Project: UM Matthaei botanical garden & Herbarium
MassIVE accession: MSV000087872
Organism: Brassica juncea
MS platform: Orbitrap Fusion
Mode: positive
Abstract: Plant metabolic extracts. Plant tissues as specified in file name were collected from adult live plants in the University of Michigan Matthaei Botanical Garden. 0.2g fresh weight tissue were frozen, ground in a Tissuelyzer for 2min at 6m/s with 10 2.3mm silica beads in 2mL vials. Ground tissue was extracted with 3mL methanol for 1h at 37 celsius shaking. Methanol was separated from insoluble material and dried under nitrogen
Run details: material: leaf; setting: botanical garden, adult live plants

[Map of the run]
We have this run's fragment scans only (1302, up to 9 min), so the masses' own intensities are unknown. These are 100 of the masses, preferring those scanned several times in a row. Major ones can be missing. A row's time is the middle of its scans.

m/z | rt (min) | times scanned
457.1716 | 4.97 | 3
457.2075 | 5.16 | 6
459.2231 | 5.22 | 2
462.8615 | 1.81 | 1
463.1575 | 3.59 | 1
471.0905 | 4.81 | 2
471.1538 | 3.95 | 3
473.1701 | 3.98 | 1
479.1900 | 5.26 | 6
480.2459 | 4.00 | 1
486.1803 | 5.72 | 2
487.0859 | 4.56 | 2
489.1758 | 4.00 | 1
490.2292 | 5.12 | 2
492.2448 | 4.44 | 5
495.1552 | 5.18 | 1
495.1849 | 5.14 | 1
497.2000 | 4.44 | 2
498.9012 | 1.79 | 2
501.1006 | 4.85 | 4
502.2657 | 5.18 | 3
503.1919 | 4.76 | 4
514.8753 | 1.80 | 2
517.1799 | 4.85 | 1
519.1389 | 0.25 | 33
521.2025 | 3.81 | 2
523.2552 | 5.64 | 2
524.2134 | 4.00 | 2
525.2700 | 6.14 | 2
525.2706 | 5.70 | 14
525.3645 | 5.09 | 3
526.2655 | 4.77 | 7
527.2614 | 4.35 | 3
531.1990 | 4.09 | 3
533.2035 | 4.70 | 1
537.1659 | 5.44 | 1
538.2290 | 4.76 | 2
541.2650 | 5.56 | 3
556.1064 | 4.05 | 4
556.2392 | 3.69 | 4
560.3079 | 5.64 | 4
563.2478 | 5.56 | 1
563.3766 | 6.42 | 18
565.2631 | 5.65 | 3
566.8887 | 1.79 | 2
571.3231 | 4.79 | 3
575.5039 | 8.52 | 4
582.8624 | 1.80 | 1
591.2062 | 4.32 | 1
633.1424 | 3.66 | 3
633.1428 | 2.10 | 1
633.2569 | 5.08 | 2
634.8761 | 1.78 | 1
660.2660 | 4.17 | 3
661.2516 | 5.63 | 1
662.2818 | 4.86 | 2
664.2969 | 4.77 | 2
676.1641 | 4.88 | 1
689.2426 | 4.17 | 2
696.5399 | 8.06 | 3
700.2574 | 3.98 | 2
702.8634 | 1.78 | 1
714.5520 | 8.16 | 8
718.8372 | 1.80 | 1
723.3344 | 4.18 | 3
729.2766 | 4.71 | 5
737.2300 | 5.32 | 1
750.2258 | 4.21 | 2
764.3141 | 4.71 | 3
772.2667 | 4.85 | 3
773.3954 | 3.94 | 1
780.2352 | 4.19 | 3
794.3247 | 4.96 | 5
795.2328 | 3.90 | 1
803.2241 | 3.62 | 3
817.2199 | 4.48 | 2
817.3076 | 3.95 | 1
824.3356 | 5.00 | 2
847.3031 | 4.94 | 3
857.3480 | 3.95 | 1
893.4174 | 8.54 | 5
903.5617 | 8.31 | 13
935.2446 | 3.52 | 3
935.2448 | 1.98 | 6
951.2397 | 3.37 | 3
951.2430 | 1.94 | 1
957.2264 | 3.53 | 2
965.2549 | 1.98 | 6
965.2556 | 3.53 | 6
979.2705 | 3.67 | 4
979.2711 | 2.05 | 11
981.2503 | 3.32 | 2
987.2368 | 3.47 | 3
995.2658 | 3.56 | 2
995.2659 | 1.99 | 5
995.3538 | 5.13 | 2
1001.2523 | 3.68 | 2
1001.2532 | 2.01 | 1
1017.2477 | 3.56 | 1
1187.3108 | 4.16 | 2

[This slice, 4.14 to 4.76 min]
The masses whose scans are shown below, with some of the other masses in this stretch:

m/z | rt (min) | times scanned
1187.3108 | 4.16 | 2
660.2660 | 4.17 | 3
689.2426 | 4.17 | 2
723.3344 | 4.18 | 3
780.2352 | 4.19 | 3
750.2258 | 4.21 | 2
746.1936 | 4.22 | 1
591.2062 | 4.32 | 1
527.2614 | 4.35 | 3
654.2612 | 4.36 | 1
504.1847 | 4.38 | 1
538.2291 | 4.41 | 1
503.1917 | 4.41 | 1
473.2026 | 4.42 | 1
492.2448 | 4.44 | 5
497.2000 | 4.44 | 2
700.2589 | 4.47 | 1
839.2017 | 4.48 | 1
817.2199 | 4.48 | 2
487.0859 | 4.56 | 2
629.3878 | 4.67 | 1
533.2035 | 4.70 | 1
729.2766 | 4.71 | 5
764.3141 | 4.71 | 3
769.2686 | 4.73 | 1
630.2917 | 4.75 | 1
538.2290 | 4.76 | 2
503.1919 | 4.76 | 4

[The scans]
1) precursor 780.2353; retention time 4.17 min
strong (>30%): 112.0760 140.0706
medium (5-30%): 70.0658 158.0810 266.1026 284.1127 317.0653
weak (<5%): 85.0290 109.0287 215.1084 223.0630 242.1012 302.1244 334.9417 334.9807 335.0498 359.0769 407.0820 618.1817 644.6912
Tentative composition C35H42NO19+. This ion alone may not settle the call.
Assigned peaks:
317.0653 C16H13O7+
284.1127 C13H18NO6+
266.1026 C13H16NO5+
158.0810 C7H12NO3+
140.0706 C7H10NO2+
112.0760 C6H10NO+
109.0287 C6H5O2+
70.0658 C4H8N+

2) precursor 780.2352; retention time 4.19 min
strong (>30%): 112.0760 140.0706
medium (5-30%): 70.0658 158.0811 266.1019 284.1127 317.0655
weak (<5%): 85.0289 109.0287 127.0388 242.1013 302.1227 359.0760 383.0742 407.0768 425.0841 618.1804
Low-mass fragments fit 112.0760 C6H10NO+, 70.0658 C4H8N+.

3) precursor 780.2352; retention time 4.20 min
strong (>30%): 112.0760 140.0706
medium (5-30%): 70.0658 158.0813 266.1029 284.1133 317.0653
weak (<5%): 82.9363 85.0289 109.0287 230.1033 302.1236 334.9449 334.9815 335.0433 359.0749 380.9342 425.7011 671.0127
Tentative composition C35H42NO19+. This ion alone may not settle the call.
Assigned peaks:
317.0653 C16H13O7+
284.1133 C13H18NO6+
266.1029 C13H16NO5+
158.0813 C7H12NO3+
140.0706 C7H10NO2+
112.0760 C6H10NO+
70.0658 C4H8N+

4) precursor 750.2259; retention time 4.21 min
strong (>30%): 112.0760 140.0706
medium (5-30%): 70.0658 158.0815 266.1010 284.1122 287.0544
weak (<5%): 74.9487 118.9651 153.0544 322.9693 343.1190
Low-mass fragments fit 158.0815 C7H12NO3+, 112.0760 C6H10NO+, 70.0658 C4H8N+. Candidate ion formulas, none certain: C34H40NO18+, score 0.40.

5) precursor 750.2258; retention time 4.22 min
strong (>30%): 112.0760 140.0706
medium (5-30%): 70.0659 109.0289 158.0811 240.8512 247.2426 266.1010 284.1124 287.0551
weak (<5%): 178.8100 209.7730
Candidate ion formulas, none certain: C34H40NO18+, score 0.54. Assuming C34H40NO18+: fragments: 287.0551 C15H11O6+, 284.1124 C13H18NO6+, 247.2426 C18H31+, 158.0811 C7H12NO3+, 109.0289 C6H5O2+.

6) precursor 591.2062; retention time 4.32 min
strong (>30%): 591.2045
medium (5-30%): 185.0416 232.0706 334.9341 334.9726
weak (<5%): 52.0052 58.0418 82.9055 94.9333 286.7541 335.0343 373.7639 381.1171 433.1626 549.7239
Tentative composition C27H36NaO13+.

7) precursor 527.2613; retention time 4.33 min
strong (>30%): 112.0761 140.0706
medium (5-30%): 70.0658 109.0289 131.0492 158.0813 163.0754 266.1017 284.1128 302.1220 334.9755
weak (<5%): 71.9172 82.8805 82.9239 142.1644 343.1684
Low-mass fragments fit 158.0813 C7H12NO3+, 112.0761 C6H10NO+, 109.0289 C6H5O2+, 70.0658 C4H8N+. Candidate ion formulas, none certain: C25H39N2O10+, score 0.08.

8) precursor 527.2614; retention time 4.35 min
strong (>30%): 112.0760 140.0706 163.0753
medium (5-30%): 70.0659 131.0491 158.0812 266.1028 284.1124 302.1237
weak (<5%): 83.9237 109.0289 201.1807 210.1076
Low-mass fragments fit 112.0760 C6H10NO+, 70.0659 C4H8N+. Candidate ion formulas, none certain: C25H39N2O10+, score 0.13.

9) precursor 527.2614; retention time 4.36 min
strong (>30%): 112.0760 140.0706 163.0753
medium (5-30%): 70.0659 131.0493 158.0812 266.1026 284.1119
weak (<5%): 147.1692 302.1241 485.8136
Low-mass fragments fit 112.0760 C6H10NO+, 70.0659 C4H8N+. Candidate ion formulas, none certain: C25H39N2O10+, score 0.09.

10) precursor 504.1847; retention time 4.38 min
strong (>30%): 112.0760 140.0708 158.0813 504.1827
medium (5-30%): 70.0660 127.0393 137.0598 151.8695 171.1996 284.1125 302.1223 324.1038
C23H31NNaO10+; most likely C23H31NO10 as [M+Na]+. No structure assigned. This ion alone may not settle the call.
Assigned peaks:
504.1827 C23H31NNaO10+ precursor
284.1125 C13H18NO6+
158.0813 C7H12NO3+
140.0708 C7H10NO2+
137.0598 C8H9O2+
127.0393 C6H7O3+
112.0760 C6H10NO+
70.0660 C4H8N+

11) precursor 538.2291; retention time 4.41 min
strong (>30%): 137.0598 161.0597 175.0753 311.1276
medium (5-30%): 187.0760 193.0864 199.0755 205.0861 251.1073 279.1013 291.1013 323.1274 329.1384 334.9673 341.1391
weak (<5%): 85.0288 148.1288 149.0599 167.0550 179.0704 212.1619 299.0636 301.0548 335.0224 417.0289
Tentatively COc1cc(C2Oc3c(OC)cc(C=CCO)cc3C2COC2OC(CO)C(O)C(O)C2O)ccc1O or a related isomer (C26H32O11, [M+NH4]+). Class: 2-arylbenzofuran flavonoids.
Assigned peaks:
341.1391 C20H21O5+
329.1384 C19H21O5+
311.1276 C19H19O4+
291.1013 C19H15O3+
279.1013 C18H15O3+
251.1073 C17H15O2+
205.0861 C12H13O3+
199.0755 C13H11O2+
193.0864 C11H13O3+
187.0760 C12H11O2+
175.0753 C11H11O2+
161.0597 C10H9O2+
137.0598 C8H9O2+
85.0288 C4H5O2+

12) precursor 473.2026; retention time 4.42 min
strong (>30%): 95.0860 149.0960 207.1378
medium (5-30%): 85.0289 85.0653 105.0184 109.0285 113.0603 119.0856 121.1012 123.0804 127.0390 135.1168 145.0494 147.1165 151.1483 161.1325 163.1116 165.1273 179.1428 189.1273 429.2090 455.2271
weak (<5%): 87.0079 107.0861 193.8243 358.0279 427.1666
C22H33O11+; most likely C22H32O11 as [M+H]+. No structure assigned.
Assigned peaks:
207.1378 C13H19O2+
189.1273 C13H17O+
179.1428 C12H19O+
165.1273 C11H17O+
163.1116 C11H15O+
161.1325 C12H17+
151.1483 C11H19+
149.0960 C10H13O+
147.1165 C11H15+
145.0494 C6H9O4+
135.1168 C10H15+
127.0390 C6H7O3+
123.0804 C8H11O+
121.1012 C9H13+
119.0856 C9H11+
113.0603 C6H9O2+
109.0285 C6H5O2+
107.0861 C8H11+
105.0184 C3H5O4+
95.0860 C7H11+
85.0653 C5H9O+
85.0289 C4H5O2+

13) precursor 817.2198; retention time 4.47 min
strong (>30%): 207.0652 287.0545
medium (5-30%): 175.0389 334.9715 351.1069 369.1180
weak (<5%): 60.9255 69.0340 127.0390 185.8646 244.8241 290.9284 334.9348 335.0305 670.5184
C38H41O20+; most likely C38H40O20 as [M+H]+. No structure assigned. Class: Flavonoids.
Assigned peaks:
369.1180 C17H21O9+
351.1069 C17H19O8+
287.0545 C15H11O6+
207.0652 C11H11O4+
175.0389 C10H7O3+
127.0390 C6H7O3+
Structure candidates for C38H40O20 [M+H]+, most likely first:
COc1cc(C=CC(=O)OC2C(OC3C(Oc4c(-c5ccc(O)cc5)oc5cc(O)cc(O)c5c4=O)OC(CO)C(O)C3O)OC(CO)C(O)C2O)cc(OC)c1O 0.24
COc1cc(C=CC(=O)OCC2OC(Oc3c(-c4ccc(O)cc4)oc4cc(OC5OC(CO)C(O)C(O)C5O)cc(O)c4c3=O)C(O)C(O)C2O)cc(OC)c1O 0.11
COc1cc(C=CC(=O)OC2C(Oc3c(-c4ccc(OC5OC(CO)C(O)C(O)C5O)cc4)oc4cc(O)cc(O)c4c3=O)OC(CO)C(O)C2O)cc(OC)c1O 0.06
COc1cc(C=CC(=O)OC2C(OC3C(CO)OC(Oc4c(-c5ccc(O)cc5)oc5cc(O)cc(O)c5c4=O)C(O)C3O)OC(CO)C(O)C2O)cc(OC)c1O 0.05
something else 0.54

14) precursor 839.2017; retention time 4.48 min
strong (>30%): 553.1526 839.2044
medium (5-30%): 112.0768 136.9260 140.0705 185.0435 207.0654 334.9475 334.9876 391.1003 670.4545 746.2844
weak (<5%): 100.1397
Appears at about the same time as scan 13, and together they fit one molecule, C38H40O20, as [M+H]+ there and [M+Na]+ here. So this ion is probably C38H40NaO20+.
Assigned peaks:
839.2044 C38H40NaO20+ precursor
391.1003 C17H20NaO9+
207.0654 C11H11O4+
Structure candidates for C38H40O20 [M+Na]+, most likely first:
COc1cc(C=CC(=O)OCC2OC(Oc3cc(O)c4c(=O)c(OC5OC(CO)C(O)C(O)C5O)c(-c5ccc(O)cc5)oc4c3)C(O)C(O)C2O)cc(OC)c1O 0.17
COc1cc(C=CC(=O)OCC2OC(Oc3c(-c4ccc(O)cc4)oc4cc(OC5OC(CO)C(O)C(O)C5O)cc(O)c4c3=O)C(O)C(O)C2O)cc(OC)c1O 0.13
COc1cc(C=CC(=O)OCC2OC(OC3C(Oc4c(-c5ccc(O)cc5)oc5cc(O)cc(O)c5c4=O)OC(CO)C(O)C3O)C(O)C(O)C2O)cc(OC)c1O 0.10
COc1cc(C=CC(=O)OCC2OC(OCC3OC(Oc4cc5c(O)cc(=O)cc-5oc4-c4ccc(O)c(O)c4)C(O)C(O)C3O)C(O)C(O)C2O)cc(OC)c1O 0.08
something else 0.52

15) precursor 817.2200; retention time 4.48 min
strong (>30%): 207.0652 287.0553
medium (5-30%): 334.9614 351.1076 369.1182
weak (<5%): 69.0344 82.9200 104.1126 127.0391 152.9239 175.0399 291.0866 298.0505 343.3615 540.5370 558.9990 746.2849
C38H41O20+; most likely C38H40O20 as [M+H]+. No structure assigned. Class: Flavonoids.
Assigned peaks:
369.1182 C17H21O9+
351.1076 C17H19O8+
287.0553 C15H11O6+
207.0652 C11H11O4+
Structure candidates for C38H40O20 [M+H]+, most likely first:
COc1cc(C=CC(=O)OC2C(OC3C(Oc4c(-c5ccc(O)cc5)oc5cc(O)cc(O)c5c4=O)OC(CO)C(O)C3O)OC(CO)C(O)C2O)cc(OC)c1O 0.24
COc1cc(C=CC(=O)OCC2OC(Oc3c(-c4ccc(O)cc4)oc4cc(OC5OC(CO)C(O)C(O)C5O)cc(O)c4c3=O)C(O)C(O)C2O)cc(OC)c1O 0.11
COc1cc(C=CC(=O)OC2C(Oc3c(-c4ccc(OC5OC(CO)C(O)C(O)C5O)cc4)oc4cc(O)cc(O)c4c3=O)OC(CO)C(O)C2O)cc(OC)c1O 0.06
COc1cc(C=CC(=O)OC2C(OC3C(CO)OC(Oc4c(-c5ccc(O)cc5)oc5cc(O)cc(O)c5c4=O)C(O)C3O)OC(CO)C(O)C2O)cc(OC)c1O 0.05
something else 0.54

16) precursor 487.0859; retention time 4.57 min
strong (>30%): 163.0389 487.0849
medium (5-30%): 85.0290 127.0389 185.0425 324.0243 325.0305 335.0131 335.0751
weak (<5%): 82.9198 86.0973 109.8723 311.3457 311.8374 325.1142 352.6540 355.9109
Tentatively Hyperoside, O=c1c(OC2OC(CO)C(O)C(O)C2O)c(-c2ccc(O)c(O)c2)oc2cc(O)cc(O)c12 or a related isomer (C21H20O12, [M+Na]+). This scan alone may not settle the call.
Assigned peaks:
487.0849 C21H20NaO12+ precursor
185.0425 C6H10NaO5+
163.0389 C9H7O3+
127.0389 C6H7O3+
85.0290 C4H5O2+
Structure candidates for C21H20O12 [M+Na]+, most likely first:
Hyperoside, O=c1c(OC2OC(CO)C(O)C(O)C2O)c(-c2ccc(O)c(O)c2)oc2cc(O)cc(O)c12 0.31
Isoquercitroside, O=c1c(OC2OC(C(O)CO)C(O)C2O)c(-c2ccc(O)c(O)c2)oc2cc(O)cc(O)c12 0.07
something else 0.62

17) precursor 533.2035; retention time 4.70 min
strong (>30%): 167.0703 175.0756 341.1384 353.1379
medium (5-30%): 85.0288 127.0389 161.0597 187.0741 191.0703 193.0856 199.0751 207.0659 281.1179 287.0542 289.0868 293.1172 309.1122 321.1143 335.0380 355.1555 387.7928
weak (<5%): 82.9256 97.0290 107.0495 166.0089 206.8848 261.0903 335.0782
Tentatively COc1cc(C2Oc3c(OC)cc(C=CCO)cc3C2COC2OC(CO)C(O)C(O)C2O)cc(OC)c1O or a related isomer (C27H34O12, [M+H-H2O]+). Class: 2-arylbenzofuran flavonoids.
Assigned peaks:
355.1555 C21H23O5+
353.1379 C21H21O5+
341.1384 C20H21O5+
309.1122 C19H17O4+
293.1172 C19H17O3+
289.0868 C19H13O3+
287.0542 C15H11O6+
281.1179 C18H17O3+
261.0903 C18H13O2+
207.0659 C11H11O4+
199.0751 C13H11O2+
193.0856 C11H13O3+
191.0703 C11H11O3+
175.0756 C11H11O2+
167.0703 C9H11O3+
161.0597 C10H9O2+
127.0389 C6H7O3+
107.0495 C7H7O+
97.0290 C5H5O2+
85.0288 C4H5O2+

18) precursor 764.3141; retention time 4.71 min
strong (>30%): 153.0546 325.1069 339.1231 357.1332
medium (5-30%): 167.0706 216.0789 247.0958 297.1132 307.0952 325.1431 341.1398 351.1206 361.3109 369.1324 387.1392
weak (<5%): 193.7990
Tentatively COc1cc(C(O)C(CO)Oc2c(OC)cc(C3Oc4c(OC)cc(C=CCO)cc4C3COC3OC(CO)C(O)C(O)C3O)cc2OC)ccc1O or a related isomer (C37H46O16, [M+NH4]+). Class: 2-arylbenzofuran flavonoids.
Assigned peaks:
387.1392 C28H19O2+
369.1324 C21H21O6+
361.3109 C24H41O2+
357.1332 C20H21O6+
341.1398 C20H21O5+
339.1231 C20H19O5+
325.1431 C20H21O4+
325.1069 C19H17O5+
297.1132 C18H17O4+
247.0958 C14H15O4+
167.0706 C9H11O3+
153.0546 C8H9O3+
Structure candidates for C37H46O16 [M+NH4]+, most likely first:
COc1cc(C(O)C(CO)Oc2c(OC)cc(C3Oc4c(OC)cc(C=CCO)cc4C3COC3OC(CO)C(O)C(O)C3O)cc2OC)ccc1O 0.13
COc1cc(C(O)C(CO)Oc2c(OC)cc(C3Oc4c(OC)cc(C=CCO)cc4C3CO)cc2OC)ccc1OC1OC(CO)C(O)C(O)C1O (in silico) 0.03
something else 0.84

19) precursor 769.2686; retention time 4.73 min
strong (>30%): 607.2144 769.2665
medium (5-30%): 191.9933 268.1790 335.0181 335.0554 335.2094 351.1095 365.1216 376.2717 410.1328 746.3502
Elutes with scan 18, and together they fit one molecule, C37H46O16, as [M+NH4]+ there and [M+Na]+ here. From this scan alone: Tentatively COc1cc(C2OC(c3cc(OC)c(OC(CO)C(O)c4ccc(OC5OC(CO)C(O)C(O)C5O)c(OC)c4)c(OC)c3)C3COCC23)ccc1O or a related isomer (C37H46O16, [M+Na]+). This scan alone may not settle the call.
Assigned peaks:
769.2665 C37H46NaO16+ precursor
607.2144 C31H36NaO11+
410.1328 C21H23NaO7+•
351.1095 C17H19O8+
335.0554 C19H11O6+
268.1790 C17H25NaO+•

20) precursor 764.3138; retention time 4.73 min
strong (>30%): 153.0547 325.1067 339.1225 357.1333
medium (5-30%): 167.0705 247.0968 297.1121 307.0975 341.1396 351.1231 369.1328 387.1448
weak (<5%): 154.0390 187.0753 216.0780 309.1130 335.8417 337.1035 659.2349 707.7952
Tentatively COc1cc(C(O)C(CO)Oc2c(OC)cc(C3Oc4c(OC)cc(C=CCO)cc4C3COC3OC(CO)C(O)C(O)C3O)cc2OC)ccc1O or a related isomer (C37H46O16, [M+NH4]+). Class: 2-arylbenzofuran flavonoids.
Assigned peaks:
387.1448 C21H23O7+
369.1328 C21H21O6+
357.1333 C20H21O6+
351.1231 C21H19O5+
341.1396 C20H21O5+
339.1225 C20H19O5+
325.1067 C19H17O5+
307.0975 C19H15O4+
297.1121 C18H17O4+
247.0968 C14H15O4+
167.0705 C9H11O3+
153.0547 C8H9O3+
Structure candidates for C37H46O16 [M+NH4]+, most likely first:
COc1cc(C(O)C(CO)Oc2c(OC)cc(C3Oc4c(OC)cc(C=CCO)cc4C3COC3OC(CO)C(O)C(O)C3O)cc2OC)ccc1O 0.13
COc1cc(C(O)C(CO)Oc2c(OC)cc(C3Oc4c(OC)cc(C=CCO)cc4C3CO)cc2OC)ccc1OC1OC(CO)C(O)C(O)C1O (in silico) 0.03
something else 0.84

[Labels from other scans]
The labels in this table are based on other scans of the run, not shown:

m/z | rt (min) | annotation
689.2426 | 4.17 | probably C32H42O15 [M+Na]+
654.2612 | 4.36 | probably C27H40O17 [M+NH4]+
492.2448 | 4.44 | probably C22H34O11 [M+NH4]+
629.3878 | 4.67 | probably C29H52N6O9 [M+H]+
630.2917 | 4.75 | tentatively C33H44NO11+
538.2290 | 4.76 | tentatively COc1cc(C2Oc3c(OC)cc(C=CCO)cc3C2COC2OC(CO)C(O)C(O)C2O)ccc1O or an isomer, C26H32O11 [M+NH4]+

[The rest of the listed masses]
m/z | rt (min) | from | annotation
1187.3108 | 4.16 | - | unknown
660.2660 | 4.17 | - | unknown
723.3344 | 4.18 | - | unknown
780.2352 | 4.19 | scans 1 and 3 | tentatively C35H42NO19+
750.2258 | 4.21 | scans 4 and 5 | unknown
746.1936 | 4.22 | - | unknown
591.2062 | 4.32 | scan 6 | tentatively C27H36NaO13+
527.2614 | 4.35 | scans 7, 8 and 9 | unknown
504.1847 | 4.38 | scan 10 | probably C23H31NO10 [M+Na]+
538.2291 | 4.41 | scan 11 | tentatively COc1cc(C2Oc3c(OC)cc(C=CCO)cc3C2COC2OC(CO)C(O)C(O)C2O)ccc1O or an isomer, C26H32O11 [M+NH4]+
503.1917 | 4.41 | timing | probably [M+H-H2O]+ of the molecule that gives 538.2291 (C26H32O11)
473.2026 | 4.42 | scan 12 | probably C22H32O11 [M+H]+
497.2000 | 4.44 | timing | probably [M+Na]+ of the molecule that gives 492.2448 (C22H34O11)
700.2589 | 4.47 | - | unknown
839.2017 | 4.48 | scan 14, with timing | probably [M+Na]+ of the molecule that gives 817.2199 (C38H40O20)
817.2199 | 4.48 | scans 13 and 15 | probably C38H40O20 [M+H]+
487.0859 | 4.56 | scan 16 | tentatively Hyperoside or an isomer, C21H20O12 [M+Na]+
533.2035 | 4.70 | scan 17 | tentatively COc1cc(C2Oc3c(OC)cc(C=CCO)cc3C2COC2OC(CO)C(O)C(O)C2O)cc(OC)c1O or an isomer, C27H34O12 [M+H-H2O]+
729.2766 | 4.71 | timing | probably [M+H-H2O]+ of the molecule that gives 764.3141 (C37H46O16)
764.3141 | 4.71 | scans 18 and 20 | tentatively COc1cc(C(O)C(CO)Oc2c(OC)cc(C3Oc4c(OC)cc(C=CCO)cc4C3COC3OC(CO)C(O)C(O)C3O)cc2OC)ccc1O or an isomer, C37H46O16 [M+NH4]+
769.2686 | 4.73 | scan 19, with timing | tentatively COc1cc(C2OC(c3cc(OC)c(OC(CO)C(O)c4ccc(OC5OC(CO)C(O)C(O)C5O)c(OC)c4)c(OC)c3)C3COCC23)ccc1O or an isomer, C37H46O16 [M+Na]+, though it may just be [M+Na]+ of the molecule that gives 764.3141 (C37H46O16)
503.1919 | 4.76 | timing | probably [M+H-H2O]+ of the molecule that gives 538.2290 (C26H32O11)

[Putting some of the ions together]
- At 4.41 min, 2 masses probably come from one molecule, tentatively COc1cc(C2Oc3c(OC)cc(C=CCO)cc3C2COC2OC(CO)C(O)C(O)C2O)ccc1O or an isomer (C26H32O11): 538.2291 [M+NH4]+ and 503.1917 [M+H-H2O]+.
- At 4.44 min, 2 masses probably come from one molecule, C22H34O11: 492.2448 [M+NH4]+ and 497.2000 [M+Na]+.
- At 4.48 min, 2 masses probably come from one molecule, C38H40O20: 817.2199 [M+H]+ and 839.2017 [M+Na]+.
- At 4.71 min, 2 masses probably come from one molecule, tentatively COc1cc(C(O)C(CO)Oc2c(OC)cc(C3Oc4c(OC)cc(C=CCO)cc4C3COC3OC(CO)C(O)C(O)C3O)cc2OC)ccc1O or an isomer (C37H46O16): 764.3141 [M+NH4]+ and 729.2766 [M+H-H2O]+.
- At 4.76 min, 2 masses probably come from one molecule, tentatively COc1cc(C2Oc3c(OC)cc(C=CCO)cc3C2COC2OC(CO)C(O)C(O)C2O)ccc1O or an isomer (C26H32O11): 538.2290 [M+NH4]+ and 503.1919 [M+H-H2O]+.